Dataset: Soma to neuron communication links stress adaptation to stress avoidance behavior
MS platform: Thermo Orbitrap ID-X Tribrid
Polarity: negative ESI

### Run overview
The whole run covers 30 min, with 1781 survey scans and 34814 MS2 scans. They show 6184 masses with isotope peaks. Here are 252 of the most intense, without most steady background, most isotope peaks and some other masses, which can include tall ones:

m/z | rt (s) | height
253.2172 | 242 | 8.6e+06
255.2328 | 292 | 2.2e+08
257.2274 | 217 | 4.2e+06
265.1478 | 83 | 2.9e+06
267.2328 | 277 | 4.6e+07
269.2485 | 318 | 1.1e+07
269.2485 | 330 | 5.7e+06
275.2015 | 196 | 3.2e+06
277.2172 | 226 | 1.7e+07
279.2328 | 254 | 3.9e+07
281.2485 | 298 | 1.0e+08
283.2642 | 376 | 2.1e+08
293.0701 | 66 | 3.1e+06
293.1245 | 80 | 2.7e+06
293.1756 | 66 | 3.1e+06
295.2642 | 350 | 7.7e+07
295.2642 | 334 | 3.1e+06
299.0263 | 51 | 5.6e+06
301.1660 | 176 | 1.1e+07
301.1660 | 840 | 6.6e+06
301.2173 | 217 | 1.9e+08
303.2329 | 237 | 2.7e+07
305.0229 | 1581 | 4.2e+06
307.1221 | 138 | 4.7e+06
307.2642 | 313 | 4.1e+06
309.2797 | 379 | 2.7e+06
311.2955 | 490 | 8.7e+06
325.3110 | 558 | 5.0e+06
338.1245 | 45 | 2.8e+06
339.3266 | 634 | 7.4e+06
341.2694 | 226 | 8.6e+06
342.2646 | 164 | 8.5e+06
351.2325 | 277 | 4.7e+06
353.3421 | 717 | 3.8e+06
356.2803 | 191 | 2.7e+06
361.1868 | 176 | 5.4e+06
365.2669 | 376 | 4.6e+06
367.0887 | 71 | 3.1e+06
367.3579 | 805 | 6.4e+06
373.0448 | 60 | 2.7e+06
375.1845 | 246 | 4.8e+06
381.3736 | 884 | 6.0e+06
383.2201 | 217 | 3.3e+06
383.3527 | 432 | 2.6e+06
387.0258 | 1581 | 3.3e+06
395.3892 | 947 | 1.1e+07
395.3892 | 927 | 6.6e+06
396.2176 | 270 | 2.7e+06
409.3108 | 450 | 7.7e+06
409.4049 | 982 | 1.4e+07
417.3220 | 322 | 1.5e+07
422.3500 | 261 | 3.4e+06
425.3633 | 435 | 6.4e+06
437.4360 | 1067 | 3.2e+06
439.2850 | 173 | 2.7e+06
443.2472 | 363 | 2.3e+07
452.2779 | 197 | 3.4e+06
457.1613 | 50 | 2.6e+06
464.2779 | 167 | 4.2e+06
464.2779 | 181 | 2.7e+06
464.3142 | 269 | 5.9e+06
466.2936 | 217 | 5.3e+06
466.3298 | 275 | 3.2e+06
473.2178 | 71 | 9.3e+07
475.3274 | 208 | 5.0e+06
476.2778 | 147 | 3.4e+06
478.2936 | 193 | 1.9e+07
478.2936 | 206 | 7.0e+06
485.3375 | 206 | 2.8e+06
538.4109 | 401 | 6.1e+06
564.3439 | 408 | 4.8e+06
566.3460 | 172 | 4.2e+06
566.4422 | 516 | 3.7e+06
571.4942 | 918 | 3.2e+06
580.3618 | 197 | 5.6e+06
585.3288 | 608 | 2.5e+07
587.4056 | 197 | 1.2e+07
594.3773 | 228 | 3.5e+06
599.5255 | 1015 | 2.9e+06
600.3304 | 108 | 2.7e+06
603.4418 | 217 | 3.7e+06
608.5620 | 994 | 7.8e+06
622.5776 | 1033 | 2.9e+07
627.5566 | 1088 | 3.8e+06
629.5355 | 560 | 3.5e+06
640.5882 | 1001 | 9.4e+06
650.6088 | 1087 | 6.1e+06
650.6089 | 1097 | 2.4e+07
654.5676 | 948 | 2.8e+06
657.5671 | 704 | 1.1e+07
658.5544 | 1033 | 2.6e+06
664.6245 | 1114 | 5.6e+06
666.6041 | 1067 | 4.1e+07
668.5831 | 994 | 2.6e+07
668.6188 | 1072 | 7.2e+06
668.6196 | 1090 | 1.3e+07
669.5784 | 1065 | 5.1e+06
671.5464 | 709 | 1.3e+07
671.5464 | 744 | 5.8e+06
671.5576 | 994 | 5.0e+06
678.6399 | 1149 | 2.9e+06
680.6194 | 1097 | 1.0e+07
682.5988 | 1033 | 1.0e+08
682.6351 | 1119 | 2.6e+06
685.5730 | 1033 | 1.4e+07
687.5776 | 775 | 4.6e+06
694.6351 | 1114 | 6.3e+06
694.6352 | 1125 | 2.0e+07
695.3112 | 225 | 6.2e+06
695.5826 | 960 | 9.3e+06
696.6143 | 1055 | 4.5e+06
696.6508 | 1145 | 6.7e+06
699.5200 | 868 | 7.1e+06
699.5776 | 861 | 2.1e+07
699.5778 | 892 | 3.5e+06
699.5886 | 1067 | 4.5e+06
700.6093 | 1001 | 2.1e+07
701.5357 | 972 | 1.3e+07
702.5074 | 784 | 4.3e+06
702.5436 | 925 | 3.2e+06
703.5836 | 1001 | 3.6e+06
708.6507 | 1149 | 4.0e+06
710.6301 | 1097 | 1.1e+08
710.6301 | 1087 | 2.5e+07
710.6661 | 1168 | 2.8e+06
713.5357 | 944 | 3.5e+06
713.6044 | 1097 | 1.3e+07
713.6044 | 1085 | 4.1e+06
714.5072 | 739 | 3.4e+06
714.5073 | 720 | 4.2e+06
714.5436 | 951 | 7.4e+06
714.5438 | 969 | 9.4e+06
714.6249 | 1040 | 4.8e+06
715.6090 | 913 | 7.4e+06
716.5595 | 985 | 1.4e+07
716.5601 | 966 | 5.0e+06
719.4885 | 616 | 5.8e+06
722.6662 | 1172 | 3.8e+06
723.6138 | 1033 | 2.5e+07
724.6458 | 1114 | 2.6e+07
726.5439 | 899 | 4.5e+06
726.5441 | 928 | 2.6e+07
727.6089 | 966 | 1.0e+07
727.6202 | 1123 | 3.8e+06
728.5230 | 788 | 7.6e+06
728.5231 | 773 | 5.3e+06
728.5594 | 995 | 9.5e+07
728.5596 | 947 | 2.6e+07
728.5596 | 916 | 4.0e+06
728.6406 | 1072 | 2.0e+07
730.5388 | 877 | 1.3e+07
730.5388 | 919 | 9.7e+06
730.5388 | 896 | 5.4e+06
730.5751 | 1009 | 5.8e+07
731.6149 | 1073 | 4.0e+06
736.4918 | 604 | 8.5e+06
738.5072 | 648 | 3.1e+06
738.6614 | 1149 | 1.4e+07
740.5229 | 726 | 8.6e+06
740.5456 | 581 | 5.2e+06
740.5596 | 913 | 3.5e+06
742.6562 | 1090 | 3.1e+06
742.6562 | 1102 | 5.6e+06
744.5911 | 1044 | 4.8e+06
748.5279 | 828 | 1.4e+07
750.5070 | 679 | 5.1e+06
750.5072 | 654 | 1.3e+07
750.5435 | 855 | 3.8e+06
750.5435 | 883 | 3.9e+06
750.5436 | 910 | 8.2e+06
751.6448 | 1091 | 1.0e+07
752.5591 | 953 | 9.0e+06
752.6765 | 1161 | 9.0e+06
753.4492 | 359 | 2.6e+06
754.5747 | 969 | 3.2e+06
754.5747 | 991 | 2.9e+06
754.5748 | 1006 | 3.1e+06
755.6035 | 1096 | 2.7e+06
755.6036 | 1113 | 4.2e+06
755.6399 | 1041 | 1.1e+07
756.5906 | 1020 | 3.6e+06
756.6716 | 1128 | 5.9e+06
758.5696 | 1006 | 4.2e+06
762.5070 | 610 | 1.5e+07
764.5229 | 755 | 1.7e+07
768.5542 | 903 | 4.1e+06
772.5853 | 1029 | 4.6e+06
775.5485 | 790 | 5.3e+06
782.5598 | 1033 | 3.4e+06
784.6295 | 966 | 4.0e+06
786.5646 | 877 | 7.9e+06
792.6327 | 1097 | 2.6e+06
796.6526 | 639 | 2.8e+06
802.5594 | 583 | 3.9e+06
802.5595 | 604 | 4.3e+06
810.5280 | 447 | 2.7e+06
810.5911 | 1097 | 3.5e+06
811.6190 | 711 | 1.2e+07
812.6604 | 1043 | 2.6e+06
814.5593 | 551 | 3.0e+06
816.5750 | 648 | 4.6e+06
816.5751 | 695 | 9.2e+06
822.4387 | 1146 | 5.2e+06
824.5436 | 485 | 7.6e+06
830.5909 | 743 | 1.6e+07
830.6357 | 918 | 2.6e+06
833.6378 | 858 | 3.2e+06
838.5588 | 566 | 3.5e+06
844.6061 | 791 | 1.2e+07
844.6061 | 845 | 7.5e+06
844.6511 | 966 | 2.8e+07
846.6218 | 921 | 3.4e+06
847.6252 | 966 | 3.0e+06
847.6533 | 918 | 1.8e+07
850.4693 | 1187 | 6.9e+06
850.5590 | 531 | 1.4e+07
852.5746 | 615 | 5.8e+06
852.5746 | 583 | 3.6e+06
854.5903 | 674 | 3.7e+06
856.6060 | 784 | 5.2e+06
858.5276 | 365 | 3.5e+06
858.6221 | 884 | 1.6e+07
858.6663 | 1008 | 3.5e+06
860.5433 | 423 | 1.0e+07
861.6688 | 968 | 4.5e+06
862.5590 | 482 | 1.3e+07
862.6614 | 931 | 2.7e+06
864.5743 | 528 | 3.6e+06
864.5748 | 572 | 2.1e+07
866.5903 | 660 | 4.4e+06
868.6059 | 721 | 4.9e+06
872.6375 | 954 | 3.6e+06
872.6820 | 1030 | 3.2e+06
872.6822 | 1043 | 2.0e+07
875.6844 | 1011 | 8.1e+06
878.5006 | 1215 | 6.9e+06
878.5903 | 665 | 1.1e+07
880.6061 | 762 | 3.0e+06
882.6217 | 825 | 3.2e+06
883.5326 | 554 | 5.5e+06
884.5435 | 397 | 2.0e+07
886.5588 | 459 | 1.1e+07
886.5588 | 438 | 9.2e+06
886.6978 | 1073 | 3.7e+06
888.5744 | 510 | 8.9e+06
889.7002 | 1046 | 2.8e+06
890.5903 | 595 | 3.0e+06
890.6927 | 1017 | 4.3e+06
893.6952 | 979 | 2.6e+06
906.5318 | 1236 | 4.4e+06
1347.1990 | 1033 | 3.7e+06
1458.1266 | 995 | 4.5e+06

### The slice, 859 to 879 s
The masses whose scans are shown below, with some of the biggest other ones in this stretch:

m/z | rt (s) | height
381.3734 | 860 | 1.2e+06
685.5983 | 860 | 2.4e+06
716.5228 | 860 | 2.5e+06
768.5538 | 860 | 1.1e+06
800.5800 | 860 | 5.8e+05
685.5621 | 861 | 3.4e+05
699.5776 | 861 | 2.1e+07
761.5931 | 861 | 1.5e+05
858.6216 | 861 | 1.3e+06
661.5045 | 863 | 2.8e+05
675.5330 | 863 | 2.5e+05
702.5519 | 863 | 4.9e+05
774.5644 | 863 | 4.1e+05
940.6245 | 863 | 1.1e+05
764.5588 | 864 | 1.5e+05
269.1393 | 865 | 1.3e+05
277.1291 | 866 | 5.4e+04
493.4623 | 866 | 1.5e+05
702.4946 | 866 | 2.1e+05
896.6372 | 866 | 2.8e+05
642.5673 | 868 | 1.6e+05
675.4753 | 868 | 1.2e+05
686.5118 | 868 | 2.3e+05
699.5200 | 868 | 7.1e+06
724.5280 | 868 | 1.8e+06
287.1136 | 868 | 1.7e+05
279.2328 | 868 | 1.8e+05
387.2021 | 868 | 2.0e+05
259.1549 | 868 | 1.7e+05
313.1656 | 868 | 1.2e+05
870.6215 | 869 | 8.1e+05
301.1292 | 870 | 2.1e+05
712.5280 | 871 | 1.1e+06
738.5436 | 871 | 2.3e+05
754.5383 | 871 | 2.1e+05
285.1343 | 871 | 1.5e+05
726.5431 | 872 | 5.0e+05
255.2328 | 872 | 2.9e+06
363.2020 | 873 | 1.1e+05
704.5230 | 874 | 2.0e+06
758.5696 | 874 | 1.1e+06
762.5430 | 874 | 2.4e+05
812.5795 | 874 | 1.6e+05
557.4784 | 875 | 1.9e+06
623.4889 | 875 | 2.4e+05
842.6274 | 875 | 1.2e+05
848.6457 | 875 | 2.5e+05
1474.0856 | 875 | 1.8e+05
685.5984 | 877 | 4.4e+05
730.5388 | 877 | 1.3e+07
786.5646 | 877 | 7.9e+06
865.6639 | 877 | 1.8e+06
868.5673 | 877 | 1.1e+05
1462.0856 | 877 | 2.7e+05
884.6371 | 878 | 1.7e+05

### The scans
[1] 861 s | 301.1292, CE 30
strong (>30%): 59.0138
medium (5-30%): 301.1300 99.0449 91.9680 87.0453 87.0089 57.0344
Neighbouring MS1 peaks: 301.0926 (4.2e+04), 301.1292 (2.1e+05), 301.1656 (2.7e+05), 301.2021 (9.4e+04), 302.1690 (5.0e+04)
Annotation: Fragments: 87.0453 C4H7O2-, 59.0138 C2H3O2-. Ion formula probably C14H21O7-. Confidence 0.87. The spectrum may be mixed.

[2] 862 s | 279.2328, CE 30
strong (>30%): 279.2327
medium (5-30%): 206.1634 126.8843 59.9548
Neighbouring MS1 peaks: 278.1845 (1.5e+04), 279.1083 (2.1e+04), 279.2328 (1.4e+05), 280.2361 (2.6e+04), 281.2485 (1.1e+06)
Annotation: Ion formula probably C18H31O2-. This scan alone may not settle the call.

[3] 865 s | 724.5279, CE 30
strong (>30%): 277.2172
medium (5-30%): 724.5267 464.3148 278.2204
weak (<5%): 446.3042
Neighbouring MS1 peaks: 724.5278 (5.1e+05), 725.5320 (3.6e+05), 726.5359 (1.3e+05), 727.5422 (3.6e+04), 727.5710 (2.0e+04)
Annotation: Assigned product ions: 464.3148 C23H47NO6P-, 446.3042 C23H45NO5P-, 277.2172 C18H29O2-. The ion is C41H75NO7P-. Confidence 0.99. Class: Glycerophospholipids.

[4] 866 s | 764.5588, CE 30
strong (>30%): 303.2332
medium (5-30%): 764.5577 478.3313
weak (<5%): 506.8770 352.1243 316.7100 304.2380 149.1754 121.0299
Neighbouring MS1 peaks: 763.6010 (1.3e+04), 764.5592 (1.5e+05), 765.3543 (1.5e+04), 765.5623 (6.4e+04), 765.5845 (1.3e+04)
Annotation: Peaks explained: 478.3313 C24H49NO6P-, 303.2332 C20H31O2-. Ion C44H79NO7P-, likely [M-H]- of C44H80NO7P; structure open. Confidence 0.99. Class: Glycerophospholipids.

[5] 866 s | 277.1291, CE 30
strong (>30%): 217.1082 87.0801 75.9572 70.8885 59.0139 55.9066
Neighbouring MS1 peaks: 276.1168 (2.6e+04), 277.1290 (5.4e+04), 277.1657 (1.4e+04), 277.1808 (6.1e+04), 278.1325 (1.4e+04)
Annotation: The ion is C12H21O7-. This scan alone may not settle the call. The spectrum may be mixed.

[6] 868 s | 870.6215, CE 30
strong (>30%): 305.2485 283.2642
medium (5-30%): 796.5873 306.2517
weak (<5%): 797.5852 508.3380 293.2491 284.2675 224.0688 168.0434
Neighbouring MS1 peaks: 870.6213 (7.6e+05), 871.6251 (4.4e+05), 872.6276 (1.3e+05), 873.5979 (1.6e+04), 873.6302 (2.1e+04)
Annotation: Fragment formulas: 796.5873 C45H83NO8P-, 305.2485 C20H33O2-, 283.2642 C18H35O2-. Level 3: PC 18:0_20:3 | C46H86NO8P | [M+CH3COO]-.

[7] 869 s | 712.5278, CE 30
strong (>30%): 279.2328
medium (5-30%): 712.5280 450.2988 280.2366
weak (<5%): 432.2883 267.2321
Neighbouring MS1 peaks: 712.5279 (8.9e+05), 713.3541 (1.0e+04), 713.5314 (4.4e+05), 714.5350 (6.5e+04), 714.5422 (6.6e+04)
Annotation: Peaks explained: 450.2988 C22H45NO6P-, 279.2328 C18H31O2-. Ion C40H75NO7P-, likely [M-H]- of C40H76NO7P; structure open. Confidence 0.99. Class: Glycerophospholipids.

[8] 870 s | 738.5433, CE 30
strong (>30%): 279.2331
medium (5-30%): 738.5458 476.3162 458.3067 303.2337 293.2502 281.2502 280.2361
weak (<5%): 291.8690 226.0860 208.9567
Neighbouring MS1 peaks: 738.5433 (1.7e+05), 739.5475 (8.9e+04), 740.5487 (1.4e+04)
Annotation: Fragments: 303.2337 C20H31O2-, 279.2331 C18H31O2-. Ion formula probably C42H77NO7P-.

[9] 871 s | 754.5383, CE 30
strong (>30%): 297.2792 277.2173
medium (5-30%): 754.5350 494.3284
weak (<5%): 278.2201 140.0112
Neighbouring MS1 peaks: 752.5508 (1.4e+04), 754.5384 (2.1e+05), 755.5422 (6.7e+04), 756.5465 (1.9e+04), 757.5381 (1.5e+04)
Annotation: Assigned product ions: 297.2792 C19H37O2-, 277.2173 C18H29O2-, 140.0112 C2H7NO4P-. phosphatidylethanolamine; PE 18:3_19:0; C42H78NO8P; [M-H]-.

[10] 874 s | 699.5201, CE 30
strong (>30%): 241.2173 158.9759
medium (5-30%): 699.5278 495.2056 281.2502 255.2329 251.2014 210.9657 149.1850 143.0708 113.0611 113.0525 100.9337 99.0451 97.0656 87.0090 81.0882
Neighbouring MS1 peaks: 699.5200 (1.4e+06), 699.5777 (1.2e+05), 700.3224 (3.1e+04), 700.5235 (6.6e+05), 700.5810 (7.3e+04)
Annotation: Ion formula probably C43H71O7-.

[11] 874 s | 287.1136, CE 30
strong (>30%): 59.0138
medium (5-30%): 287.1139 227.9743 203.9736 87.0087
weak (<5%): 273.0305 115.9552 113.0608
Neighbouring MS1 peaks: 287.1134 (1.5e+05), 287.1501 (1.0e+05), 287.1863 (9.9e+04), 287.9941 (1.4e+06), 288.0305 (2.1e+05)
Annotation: Assigned ions: 87.0087 C3H3O3-, 59.0138 C2H3O2-. Ion formula probably C13H19O7-. Confidence 0.56. The spectrum may be mixed.

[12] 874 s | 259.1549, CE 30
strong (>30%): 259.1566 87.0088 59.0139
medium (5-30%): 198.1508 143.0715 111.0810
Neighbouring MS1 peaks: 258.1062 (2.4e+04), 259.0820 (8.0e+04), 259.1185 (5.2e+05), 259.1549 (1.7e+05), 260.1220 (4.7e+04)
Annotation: Peaks explained: 143.0715 C7H11O3-, 111.0810 C7H11O-, 87.0088 C3H3O3-, 59.0139 C2H3O2-. Ion C13H23O5-, likely [M+HCOO]- of C12H22O3; structure open. Confidence 0.72. The spectrum may be mixed.

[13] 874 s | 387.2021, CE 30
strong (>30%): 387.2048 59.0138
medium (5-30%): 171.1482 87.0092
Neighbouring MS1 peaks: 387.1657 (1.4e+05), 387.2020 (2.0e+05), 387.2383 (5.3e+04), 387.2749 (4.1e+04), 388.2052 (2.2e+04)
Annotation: Fragments: 87.0092 C3H3O3-, 59.0138 C2H3O2-. Ion formula probably C19H31O8-. Confidence 0.88. The spectrum may be mixed.

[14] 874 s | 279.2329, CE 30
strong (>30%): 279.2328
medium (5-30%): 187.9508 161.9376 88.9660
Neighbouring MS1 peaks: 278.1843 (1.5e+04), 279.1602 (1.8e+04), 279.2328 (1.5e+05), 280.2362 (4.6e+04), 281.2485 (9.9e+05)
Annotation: Ion formula probably C18H31O2-. This scan alone may not settle the call.

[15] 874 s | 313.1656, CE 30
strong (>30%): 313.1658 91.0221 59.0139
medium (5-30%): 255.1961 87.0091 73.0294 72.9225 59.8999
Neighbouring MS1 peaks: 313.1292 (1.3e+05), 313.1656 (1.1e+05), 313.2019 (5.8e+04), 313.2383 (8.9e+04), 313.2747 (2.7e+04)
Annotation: Ion formula probably C16H25O6-. This scan alone may not settle the call. Confidence 0.84. The spectrum may be mixed.

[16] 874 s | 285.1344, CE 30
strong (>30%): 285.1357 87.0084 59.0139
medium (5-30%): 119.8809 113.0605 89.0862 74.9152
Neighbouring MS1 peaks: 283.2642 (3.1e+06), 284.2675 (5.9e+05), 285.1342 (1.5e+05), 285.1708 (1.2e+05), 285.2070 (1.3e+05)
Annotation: The ion is C14H21O6-. This scan alone may not settle the call. Confidence 0.97. The spectrum may be mixed.

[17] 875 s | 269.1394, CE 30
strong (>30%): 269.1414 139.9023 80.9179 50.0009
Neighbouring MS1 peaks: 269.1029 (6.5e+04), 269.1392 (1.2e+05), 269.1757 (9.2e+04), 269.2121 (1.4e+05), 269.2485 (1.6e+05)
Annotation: Ion formula probably C14H21O5-. This scan alone may not settle the call. The spectrum may be mixed.

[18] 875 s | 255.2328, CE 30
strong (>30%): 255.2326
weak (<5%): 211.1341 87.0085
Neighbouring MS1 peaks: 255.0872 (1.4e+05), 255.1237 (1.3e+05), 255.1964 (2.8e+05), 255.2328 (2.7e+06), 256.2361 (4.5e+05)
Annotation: Ion formula probably C16H31O2-. This scan alone may not settle the call.

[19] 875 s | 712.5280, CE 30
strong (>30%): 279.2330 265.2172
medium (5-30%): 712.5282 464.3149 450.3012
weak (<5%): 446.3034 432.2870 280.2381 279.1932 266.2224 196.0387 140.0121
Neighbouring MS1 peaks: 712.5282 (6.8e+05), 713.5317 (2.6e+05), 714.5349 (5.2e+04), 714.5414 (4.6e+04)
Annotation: Fragment formulas: 464.3149 C23H47NO6P-, 446.3034 C23H45NO5P-, 279.2330 C18H31O2-, 265.2172 C17H29O2-. Ion formula probably C40H75NO7P-.

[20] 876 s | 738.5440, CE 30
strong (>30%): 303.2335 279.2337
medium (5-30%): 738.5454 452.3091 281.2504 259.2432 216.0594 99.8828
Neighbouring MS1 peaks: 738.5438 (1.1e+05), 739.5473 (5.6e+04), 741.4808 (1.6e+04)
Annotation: Assigned product ions: 303.2335 C20H31O2-, 279.2337 C18H31O2-, 259.2432 C19H31-. Ion formula probably C42H77NO7P-.

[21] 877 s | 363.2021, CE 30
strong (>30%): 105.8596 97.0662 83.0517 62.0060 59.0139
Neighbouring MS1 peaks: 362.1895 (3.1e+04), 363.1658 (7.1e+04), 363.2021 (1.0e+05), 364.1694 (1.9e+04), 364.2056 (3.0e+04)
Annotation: Assigned ions: 97.0662 C6H9O-, 59.0139 C2H3O2-. Ion formula probably C17H31O8-. Confidence 0.85.

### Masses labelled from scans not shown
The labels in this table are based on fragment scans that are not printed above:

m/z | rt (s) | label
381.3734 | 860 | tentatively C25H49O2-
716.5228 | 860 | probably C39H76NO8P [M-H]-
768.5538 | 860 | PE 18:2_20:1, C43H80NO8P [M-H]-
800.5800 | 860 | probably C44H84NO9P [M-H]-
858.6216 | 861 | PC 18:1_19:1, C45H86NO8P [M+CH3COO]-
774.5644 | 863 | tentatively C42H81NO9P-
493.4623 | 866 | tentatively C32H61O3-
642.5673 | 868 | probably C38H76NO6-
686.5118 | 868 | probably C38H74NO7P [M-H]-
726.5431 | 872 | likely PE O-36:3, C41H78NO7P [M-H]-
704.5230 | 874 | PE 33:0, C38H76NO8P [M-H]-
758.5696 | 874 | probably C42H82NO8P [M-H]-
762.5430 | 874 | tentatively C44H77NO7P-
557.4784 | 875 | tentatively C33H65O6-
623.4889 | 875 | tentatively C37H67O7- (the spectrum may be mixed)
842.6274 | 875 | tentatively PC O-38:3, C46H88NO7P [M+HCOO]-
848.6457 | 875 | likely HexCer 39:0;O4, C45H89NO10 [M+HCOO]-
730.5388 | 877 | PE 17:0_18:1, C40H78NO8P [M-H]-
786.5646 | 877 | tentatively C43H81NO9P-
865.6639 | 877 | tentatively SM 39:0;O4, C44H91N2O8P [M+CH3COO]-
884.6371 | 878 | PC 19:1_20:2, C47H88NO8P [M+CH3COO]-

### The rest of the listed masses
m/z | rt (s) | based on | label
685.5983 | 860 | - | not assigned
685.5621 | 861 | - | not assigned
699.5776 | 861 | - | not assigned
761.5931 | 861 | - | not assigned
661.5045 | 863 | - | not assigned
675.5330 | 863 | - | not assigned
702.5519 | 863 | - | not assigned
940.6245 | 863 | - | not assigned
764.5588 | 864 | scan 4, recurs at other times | probably C44H80NO7P [M-H]- (perhaps background, or a peak's tail)
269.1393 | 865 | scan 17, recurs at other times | tentatively C14H21O5- (the spectrum may be mixed) (perhaps background, or a peak's tail)
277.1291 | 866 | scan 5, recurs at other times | probably C12H21O7- (the spectrum may be mixed) (perhaps background, or a peak's tail)
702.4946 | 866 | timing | probably [M+NO3]- of the molecule that gives 699.5200 (tentatively C41H68O5)
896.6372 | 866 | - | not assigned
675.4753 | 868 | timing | probably [M+Cl]- of the molecule that gives 699.5200 (tentatively C41H68O5)
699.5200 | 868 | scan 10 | tentatively C43H71O7-, which with 675.4753 and 702.4946 fits [M+CH3COO]- of C41H68O5
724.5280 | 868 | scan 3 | C41H75NO7P-
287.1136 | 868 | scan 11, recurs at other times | tentatively C13H19O7- (the spectrum may be mixed) (perhaps background, or a peak's tail)
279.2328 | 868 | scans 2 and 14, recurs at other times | tentatively C18H31O2- (perhaps background, or a peak's tail)
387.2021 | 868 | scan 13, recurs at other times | tentatively C19H31O8- (the spectrum may be mixed) (perhaps background, or a peak's tail)
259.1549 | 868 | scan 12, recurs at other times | probably C12H22O3 [M+HCOO]- (the spectrum may be mixed) (perhaps background, or a peak's tail)
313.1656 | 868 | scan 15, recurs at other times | tentatively C16H25O6- (the spectrum may be mixed) (perhaps background, or a peak's tail)
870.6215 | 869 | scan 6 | PC 18:0_20:3, C46H86NO8P [M+CH3COO]-
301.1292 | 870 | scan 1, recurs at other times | tentatively C14H21O7- (the spectrum may be mixed) (perhaps background, or a peak's tail)
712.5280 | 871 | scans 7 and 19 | probably C40H76NO7P [M-H]-
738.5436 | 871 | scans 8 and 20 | tentatively C42H77NO7P-
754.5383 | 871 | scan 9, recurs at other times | PE 18:3_19:0, C42H78NO8P [M-H]- (perhaps background, or a peak's tail)
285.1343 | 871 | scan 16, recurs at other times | probably C14H21O6- (the spectrum may be mixed) (perhaps background, or a peak's tail)
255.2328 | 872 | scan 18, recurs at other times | tentatively C16H31O2- (perhaps background, or a peak's tail)
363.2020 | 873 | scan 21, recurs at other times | tentatively C17H31O8- (perhaps background, or a peak's tail)
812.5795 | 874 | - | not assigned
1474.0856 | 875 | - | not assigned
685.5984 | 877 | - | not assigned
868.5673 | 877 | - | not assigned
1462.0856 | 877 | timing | probably [2M-H]- of the molecule that gives 730.5388 (PE 17:0_18:1)

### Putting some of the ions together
- At 868 s, 3 masses probably come from one molecule, C41H68O5: 699.5200 [M+CH3COO]-, 675.4753 [M+Cl]- and 702.4946 [M+NO3]-.
- At 877 s, 2 masses probably come from one molecule, PE 17:0_18:1 (C40H78NO8P): 730.5388 [M-H]- and 1462.0856 [2M-H]-.